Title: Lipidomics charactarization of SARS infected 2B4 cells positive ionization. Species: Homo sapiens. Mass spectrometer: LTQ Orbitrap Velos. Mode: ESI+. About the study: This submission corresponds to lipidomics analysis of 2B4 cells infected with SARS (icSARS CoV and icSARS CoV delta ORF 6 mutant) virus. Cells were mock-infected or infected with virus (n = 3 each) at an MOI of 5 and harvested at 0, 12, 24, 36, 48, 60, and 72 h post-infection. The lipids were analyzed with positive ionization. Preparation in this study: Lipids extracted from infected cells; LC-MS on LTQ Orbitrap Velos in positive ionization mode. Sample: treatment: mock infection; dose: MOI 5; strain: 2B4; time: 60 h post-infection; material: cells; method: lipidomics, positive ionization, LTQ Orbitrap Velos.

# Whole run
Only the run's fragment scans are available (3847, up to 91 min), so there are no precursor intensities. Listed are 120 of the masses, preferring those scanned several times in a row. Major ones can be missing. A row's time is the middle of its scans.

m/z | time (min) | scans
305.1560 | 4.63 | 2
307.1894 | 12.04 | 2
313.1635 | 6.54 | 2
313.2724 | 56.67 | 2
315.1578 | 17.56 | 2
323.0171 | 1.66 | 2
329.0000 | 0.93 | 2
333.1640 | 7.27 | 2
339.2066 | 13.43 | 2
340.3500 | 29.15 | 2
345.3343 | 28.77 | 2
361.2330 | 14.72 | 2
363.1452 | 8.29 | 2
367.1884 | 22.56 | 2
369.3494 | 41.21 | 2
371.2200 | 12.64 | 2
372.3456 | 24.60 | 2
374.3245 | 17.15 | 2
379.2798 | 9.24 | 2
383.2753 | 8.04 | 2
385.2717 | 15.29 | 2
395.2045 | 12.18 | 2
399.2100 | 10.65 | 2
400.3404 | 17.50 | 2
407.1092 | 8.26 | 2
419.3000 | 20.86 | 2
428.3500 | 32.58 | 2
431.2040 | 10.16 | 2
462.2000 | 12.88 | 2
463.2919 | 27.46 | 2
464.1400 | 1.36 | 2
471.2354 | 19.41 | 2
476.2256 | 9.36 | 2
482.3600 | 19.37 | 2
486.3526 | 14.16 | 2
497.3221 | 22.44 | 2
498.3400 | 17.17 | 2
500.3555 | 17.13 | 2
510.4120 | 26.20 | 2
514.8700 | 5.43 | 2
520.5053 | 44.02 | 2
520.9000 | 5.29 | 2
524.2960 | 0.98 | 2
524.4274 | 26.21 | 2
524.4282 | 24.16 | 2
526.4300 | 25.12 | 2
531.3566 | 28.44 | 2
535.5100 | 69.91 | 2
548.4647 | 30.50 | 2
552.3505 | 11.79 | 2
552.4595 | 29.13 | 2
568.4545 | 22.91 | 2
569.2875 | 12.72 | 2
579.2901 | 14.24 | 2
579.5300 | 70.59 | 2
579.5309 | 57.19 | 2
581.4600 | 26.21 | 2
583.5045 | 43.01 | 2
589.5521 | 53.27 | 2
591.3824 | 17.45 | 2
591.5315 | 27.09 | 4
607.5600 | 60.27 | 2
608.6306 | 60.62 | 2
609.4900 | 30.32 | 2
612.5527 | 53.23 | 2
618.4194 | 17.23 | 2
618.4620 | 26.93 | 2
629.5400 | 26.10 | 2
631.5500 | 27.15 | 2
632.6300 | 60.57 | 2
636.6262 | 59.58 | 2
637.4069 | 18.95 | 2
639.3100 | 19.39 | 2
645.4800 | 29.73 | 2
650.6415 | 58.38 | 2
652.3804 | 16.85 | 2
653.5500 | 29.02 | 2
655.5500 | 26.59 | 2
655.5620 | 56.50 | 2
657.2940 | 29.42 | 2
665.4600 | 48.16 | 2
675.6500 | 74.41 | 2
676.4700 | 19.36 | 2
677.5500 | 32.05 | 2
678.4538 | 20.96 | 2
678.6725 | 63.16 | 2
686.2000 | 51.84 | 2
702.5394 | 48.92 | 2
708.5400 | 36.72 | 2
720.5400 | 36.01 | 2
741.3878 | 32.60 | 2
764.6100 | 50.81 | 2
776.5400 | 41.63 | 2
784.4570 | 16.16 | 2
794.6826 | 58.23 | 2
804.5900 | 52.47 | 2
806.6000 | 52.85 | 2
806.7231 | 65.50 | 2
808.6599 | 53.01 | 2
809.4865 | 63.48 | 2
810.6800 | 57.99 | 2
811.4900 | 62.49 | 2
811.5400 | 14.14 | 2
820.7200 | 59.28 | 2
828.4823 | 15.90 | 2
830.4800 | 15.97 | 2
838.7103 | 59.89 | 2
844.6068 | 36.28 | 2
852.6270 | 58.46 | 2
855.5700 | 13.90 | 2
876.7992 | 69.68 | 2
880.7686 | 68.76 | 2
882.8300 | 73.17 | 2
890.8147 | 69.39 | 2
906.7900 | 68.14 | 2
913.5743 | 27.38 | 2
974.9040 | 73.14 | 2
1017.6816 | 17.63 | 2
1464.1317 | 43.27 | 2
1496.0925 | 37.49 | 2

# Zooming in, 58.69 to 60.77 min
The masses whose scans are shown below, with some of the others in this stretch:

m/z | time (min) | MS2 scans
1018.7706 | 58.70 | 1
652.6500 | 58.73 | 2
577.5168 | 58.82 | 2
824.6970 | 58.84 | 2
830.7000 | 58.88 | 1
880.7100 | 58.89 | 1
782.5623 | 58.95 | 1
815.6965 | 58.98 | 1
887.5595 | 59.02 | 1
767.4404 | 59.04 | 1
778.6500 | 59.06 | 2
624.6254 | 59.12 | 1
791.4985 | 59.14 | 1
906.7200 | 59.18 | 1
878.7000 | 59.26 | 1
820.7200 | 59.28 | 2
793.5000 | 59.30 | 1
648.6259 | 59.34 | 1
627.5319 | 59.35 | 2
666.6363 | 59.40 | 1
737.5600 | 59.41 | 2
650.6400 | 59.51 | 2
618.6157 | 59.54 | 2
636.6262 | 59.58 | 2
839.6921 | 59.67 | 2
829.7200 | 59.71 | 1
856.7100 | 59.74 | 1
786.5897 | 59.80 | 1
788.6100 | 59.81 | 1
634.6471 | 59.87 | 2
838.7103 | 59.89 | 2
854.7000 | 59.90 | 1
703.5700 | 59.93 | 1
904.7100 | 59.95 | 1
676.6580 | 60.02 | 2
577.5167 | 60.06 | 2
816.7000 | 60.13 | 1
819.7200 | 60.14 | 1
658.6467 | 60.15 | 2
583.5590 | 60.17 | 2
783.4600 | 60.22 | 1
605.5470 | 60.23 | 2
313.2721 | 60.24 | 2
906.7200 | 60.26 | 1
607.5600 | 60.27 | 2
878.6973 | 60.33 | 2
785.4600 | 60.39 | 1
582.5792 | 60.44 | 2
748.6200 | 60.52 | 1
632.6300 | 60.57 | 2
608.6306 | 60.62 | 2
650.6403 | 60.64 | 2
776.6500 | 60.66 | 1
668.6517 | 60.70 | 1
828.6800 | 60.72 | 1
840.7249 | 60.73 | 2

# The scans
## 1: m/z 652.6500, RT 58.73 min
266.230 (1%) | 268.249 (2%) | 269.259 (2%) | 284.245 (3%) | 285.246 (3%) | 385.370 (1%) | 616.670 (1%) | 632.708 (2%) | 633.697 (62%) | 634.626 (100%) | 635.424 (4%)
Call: Reads as inorganic or metal-containing ion. Estimated probability 0.65.

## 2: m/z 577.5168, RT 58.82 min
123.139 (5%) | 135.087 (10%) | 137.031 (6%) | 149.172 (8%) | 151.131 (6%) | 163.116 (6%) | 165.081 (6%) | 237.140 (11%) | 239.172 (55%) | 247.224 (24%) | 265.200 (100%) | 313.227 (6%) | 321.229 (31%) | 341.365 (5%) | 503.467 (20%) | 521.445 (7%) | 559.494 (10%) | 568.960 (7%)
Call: Ion formula C37H69O4+; adduct and structure open. A better scan would help confirm this.

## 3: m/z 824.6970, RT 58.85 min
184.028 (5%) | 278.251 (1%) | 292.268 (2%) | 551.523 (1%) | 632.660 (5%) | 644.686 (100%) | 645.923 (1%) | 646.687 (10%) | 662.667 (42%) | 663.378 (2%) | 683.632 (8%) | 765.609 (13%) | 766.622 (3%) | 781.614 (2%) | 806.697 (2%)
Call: Tentative composition C49H94NO8+. A better scan would help confirm this.

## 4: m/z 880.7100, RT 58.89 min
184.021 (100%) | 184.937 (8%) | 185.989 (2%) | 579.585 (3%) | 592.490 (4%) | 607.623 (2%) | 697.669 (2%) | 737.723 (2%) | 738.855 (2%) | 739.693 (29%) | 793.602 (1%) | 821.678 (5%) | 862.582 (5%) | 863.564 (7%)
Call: Tentative composition C52H99NO7P+. Much of the strong signal is not assigned to this ion.

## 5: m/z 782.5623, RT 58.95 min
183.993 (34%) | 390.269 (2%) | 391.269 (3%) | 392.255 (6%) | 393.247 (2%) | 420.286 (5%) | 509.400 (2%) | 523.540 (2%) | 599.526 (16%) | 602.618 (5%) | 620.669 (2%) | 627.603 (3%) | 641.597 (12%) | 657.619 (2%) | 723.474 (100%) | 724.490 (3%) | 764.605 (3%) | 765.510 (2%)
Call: Ion formula C42H82NNaO8P+; adduct and structure open. A better scan would help confirm this.

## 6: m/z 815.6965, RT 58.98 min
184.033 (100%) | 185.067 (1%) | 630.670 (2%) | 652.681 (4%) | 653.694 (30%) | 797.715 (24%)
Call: Tentative composition C47H96N2O6P+.

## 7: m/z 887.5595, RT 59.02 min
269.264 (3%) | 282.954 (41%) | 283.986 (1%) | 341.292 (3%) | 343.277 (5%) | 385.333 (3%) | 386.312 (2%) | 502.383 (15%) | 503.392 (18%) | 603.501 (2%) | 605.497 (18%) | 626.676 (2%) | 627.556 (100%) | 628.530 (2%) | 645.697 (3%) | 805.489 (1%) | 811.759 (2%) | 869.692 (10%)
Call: A weak lead: PI 38:4, C47H83O13P, [M+H]+. A better scan would help confirm this. Estimated probability 0.67.
Annotated peaks:
  627.556 C38H75O6+
  605.497 C34H69O8+
  503.392 C28H55O7+

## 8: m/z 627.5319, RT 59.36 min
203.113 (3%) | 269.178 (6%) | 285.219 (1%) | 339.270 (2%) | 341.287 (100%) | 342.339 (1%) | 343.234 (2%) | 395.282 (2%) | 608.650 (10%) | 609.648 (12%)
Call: Tentative composition C41H71O4+. A better scan would help confirm this.

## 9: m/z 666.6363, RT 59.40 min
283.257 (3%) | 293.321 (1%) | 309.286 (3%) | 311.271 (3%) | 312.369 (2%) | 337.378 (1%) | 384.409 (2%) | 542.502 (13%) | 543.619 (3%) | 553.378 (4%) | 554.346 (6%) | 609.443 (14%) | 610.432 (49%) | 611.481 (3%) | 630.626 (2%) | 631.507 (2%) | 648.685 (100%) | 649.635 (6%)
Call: Tentative composition C42H84NO4+. Much of the strong signal is not assigned to this ion.

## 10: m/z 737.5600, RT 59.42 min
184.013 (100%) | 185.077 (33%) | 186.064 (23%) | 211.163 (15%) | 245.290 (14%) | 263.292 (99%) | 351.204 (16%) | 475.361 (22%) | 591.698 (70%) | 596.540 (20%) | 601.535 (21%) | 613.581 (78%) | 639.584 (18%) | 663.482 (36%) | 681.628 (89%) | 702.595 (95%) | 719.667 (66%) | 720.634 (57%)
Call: Losses from the precursor: H3PO4 to 639.584, C2H8NO4P to 596.540.

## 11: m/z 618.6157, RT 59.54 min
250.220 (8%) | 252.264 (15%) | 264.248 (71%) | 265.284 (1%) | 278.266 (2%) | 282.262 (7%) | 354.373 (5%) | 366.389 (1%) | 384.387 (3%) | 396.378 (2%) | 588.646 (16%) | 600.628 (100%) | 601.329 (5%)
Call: Ion formula C41H80NO2+; adduct and structure open. A better scan would help confirm this. Much of the strong signal is not assigned to this ion.

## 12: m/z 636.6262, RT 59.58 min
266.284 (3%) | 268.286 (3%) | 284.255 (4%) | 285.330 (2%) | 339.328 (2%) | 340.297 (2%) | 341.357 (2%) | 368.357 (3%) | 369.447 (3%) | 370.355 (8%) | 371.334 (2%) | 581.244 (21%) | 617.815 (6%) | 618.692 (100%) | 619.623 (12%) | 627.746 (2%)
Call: Tentative composition C41H82NO3+.

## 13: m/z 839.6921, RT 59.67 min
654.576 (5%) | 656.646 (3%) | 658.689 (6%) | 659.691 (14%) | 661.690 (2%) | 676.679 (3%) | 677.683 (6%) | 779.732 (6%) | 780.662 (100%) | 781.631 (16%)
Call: Ion C47H97N2NaO6P+, likely [M+Na]+ of C47H97N2O6P; structure open. Estimated probability 0.71. Likely class: Sphingolipids. A better scan would help confirm this.
Annotated peaks:
  780.662 C47H91NO5P+

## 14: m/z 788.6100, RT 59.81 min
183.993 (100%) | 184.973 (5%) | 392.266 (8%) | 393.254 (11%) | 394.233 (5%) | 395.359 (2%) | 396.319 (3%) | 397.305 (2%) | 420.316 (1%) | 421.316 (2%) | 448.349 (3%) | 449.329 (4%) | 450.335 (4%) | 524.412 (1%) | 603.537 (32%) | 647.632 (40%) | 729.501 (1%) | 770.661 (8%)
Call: Tentative composition C44H87NO8P+. A better scan would help confirm this. Estimated probability 0.64.
Annotated peaks:
  647.632 C43H83O3+
  603.537 C42H69NO+•
  394.233 C18H37NO6P+
  393.254 C23H38O3P+

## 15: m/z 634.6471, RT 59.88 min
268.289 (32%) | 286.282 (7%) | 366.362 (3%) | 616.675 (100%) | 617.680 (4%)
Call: Tentative composition C42H84NO2+. Much of the strong signal is not assigned to this ion.

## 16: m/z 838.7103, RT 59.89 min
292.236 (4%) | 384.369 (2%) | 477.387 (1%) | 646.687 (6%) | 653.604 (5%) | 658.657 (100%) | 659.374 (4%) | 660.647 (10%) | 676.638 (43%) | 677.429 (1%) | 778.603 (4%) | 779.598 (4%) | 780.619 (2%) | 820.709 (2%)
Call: Ion C50H96NO8+, likely [M+H]+ of C50H95NO8; structure open. Estimated probability 0.91. Likely class: Sphingolipids. A better scan would help confirm this.
Annotated peaks:
  676.638 C47H82NO+
  653.604 C41H81O5+

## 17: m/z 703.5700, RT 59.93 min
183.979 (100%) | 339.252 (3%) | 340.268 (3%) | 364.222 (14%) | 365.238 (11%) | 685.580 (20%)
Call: Formula candidates: C39H80N2O6P+ 0.33.

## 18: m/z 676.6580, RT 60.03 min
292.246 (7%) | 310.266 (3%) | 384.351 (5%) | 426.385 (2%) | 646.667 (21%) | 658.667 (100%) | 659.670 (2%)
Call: Tentative composition C44H86NO3+. Much of the strong signal is not assigned to this ion.

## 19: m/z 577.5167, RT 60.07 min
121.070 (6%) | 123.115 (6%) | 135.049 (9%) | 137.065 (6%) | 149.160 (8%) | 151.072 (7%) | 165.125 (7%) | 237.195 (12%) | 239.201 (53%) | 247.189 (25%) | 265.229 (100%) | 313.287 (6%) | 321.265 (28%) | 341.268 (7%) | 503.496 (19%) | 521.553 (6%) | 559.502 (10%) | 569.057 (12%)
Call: Tentative composition C37H69O4+.

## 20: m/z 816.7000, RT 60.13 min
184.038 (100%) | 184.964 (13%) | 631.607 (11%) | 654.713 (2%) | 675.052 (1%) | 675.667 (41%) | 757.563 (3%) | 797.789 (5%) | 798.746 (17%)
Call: Tentative composition C47H96N2O6P+. The selected precursor is its M+1 isotope peak.

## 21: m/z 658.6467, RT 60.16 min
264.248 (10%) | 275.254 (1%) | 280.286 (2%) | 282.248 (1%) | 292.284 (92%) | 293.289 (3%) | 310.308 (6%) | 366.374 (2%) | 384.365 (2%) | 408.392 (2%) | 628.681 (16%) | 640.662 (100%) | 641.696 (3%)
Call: Ion formula C44H84NO2+; adduct and structure open. A better scan would help confirm this. Much of the strong signal is not assigned to this ion.

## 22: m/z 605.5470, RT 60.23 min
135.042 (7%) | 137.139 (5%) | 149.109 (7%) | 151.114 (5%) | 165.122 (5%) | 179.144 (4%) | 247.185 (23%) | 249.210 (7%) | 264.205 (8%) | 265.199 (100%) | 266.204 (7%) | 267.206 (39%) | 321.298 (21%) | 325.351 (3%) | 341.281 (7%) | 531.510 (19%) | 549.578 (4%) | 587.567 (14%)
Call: Ion formula C39H73O4+; adduct and structure open. A better scan would help confirm this.

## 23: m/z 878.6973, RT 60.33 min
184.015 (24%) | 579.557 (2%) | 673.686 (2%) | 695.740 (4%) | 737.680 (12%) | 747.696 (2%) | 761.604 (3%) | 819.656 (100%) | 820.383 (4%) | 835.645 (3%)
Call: Ion C52H97NO7P+, likely [M+H]+ of C52H96NO7P; structure open. Estimated probability 0.80. Likely class: Glycerophospholipids. A better scan would help confirm this.
Annotated peaks:
  819.656 C50H92O6P+ (C2H5NO lost)
  737.680 C50H89O3+
  184.015 C7H7NO3P+

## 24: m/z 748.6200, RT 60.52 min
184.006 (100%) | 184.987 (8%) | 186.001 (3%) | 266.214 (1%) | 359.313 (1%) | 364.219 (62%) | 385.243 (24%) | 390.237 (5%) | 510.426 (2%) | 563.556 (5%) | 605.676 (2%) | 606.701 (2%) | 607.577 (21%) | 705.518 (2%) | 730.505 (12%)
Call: Formula candidates: C42H87NO7P+ 0.22.

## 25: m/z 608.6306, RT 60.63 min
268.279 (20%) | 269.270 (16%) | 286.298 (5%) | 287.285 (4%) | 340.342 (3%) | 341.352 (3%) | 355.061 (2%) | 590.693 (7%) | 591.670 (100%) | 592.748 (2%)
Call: Ion formula C40H82NO2+; adduct and structure open. A better scan would help confirm this. Much of the strong signal is not assigned to this ion.

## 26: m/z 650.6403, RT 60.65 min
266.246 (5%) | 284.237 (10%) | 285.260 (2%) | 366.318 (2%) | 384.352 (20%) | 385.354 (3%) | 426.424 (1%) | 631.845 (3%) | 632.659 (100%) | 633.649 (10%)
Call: Ion formula C42H84NO3+; adduct and structure open. A better scan would help confirm this.

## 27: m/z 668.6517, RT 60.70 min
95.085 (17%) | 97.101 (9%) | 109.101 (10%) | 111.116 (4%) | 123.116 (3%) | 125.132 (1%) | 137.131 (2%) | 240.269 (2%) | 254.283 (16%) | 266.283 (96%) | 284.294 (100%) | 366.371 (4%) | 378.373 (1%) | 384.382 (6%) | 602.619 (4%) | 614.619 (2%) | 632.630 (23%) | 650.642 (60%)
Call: Ion C42H86NO4+, likely [M+H]+ of C42H85NO4; structure open. Estimated probability 0.98. Likely class: Sphingolipids.
Annotated peaks:
  650.642 C42H84NO3+ (H2O lost)
  632.630 C42H82NO2+ (2 H2O lost)
  602.619 C41H80NO+
  384.382 C24H50NO2+
  284.294 C18H38NO+
  266.283 C18H36N+
  254.283 C17H36N+
  109.101 C8H13+
  97.101 C7H13+
  95.085 C7H11+

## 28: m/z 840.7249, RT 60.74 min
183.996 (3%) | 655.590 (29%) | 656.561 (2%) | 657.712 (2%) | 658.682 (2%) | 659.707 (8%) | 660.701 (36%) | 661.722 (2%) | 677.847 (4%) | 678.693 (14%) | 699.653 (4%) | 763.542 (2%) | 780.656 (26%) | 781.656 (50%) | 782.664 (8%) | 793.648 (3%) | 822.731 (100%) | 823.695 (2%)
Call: Tentative composition C50H98NO8+.

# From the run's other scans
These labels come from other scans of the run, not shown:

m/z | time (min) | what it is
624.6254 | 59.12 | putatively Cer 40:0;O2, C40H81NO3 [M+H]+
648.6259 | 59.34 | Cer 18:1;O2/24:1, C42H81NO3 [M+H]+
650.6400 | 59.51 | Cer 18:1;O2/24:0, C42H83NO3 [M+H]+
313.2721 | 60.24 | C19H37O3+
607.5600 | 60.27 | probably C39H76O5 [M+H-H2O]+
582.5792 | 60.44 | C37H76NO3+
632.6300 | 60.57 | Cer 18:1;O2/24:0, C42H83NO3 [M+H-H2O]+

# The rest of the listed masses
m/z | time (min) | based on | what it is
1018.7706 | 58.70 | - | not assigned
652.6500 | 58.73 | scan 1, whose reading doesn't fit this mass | not assigned
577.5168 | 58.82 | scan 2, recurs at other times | probably C37H69O4+ (perhaps background, or a peak's tail)
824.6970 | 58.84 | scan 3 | tentatively C49H94NO8+
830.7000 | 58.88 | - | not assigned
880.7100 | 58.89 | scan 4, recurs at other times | tentatively C52H99NO7P+ (the spectrum may be mixed) (perhaps background, or a peak's tail)
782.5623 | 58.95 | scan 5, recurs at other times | probably C42H82NNaO8P+ (perhaps background, or a peak's tail)
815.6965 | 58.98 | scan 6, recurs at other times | tentatively C47H96N2O6P+ (perhaps background, or a peak's tail)
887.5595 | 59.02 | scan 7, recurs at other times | tentatively PI 38:4, C47H83O13P [M+H]+ (perhaps background, or a peak's tail)
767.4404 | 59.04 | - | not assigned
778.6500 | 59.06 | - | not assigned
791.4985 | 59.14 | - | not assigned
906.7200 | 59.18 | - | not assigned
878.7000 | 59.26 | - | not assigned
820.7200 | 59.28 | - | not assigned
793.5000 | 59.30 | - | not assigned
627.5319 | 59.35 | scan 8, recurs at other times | tentatively C41H71O4+ (perhaps background, or a peak's tail)
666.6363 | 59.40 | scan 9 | tentatively C42H84NO4+ (the spectrum may be mixed)
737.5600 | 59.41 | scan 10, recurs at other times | not assigned (perhaps background, or a peak's tail)
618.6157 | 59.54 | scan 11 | probably C41H80NO2+ (the spectrum may be mixed)
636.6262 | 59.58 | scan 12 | tentatively C41H82NO3+
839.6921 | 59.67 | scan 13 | probably C47H97N2O6P [M+Na]+
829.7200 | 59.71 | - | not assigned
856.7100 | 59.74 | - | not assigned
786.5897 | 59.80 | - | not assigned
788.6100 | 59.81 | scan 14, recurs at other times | tentatively C44H87NO8P+ (perhaps background, or a peak's tail)
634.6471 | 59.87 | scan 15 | tentatively C42H84NO2+ (the spectrum may be mixed)
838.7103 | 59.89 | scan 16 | probably C50H95NO8 [M+H]+
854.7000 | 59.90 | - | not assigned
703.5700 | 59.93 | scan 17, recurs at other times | not assigned (perhaps background, or a peak's tail)
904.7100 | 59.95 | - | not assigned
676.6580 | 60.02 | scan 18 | tentatively C44H86NO3+ (the spectrum may be mixed)
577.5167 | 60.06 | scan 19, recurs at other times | tentatively C37H69O4+ (perhaps background, or a peak's tail)
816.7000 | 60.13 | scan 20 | perhaps an isotope peak of C47H96N2O6P+
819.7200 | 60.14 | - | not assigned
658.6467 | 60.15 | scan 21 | probably C44H84NO2+ (the spectrum may be mixed)
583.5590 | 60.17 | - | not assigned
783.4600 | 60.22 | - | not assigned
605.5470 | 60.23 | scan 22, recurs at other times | probably C39H73O4+ (perhaps background, or a peak's tail)
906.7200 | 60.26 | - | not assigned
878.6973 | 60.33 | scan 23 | probably C52H96NO7P [M+H]+
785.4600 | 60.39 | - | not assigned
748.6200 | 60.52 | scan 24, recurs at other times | not assigned (perhaps background, or a peak's tail)
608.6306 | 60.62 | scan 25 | probably C40H82NO2+ (the spectrum may be mixed)
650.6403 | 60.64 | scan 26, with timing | probably [M+H]+ of the molecule that gives 632.6300 (Cer 18:1;O2/24:0)
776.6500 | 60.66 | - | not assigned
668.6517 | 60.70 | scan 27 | probably C42H85NO4 [M+H]+
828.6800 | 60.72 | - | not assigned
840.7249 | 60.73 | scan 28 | tentatively C50H98NO8+

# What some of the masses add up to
- At 60.57 min, 2 masses probably come from one molecule, Cer 18:1;O2/24:0 (C42H83NO3): 632.6300 [M+H-H2O]+ and 650.6403 [M+H]+.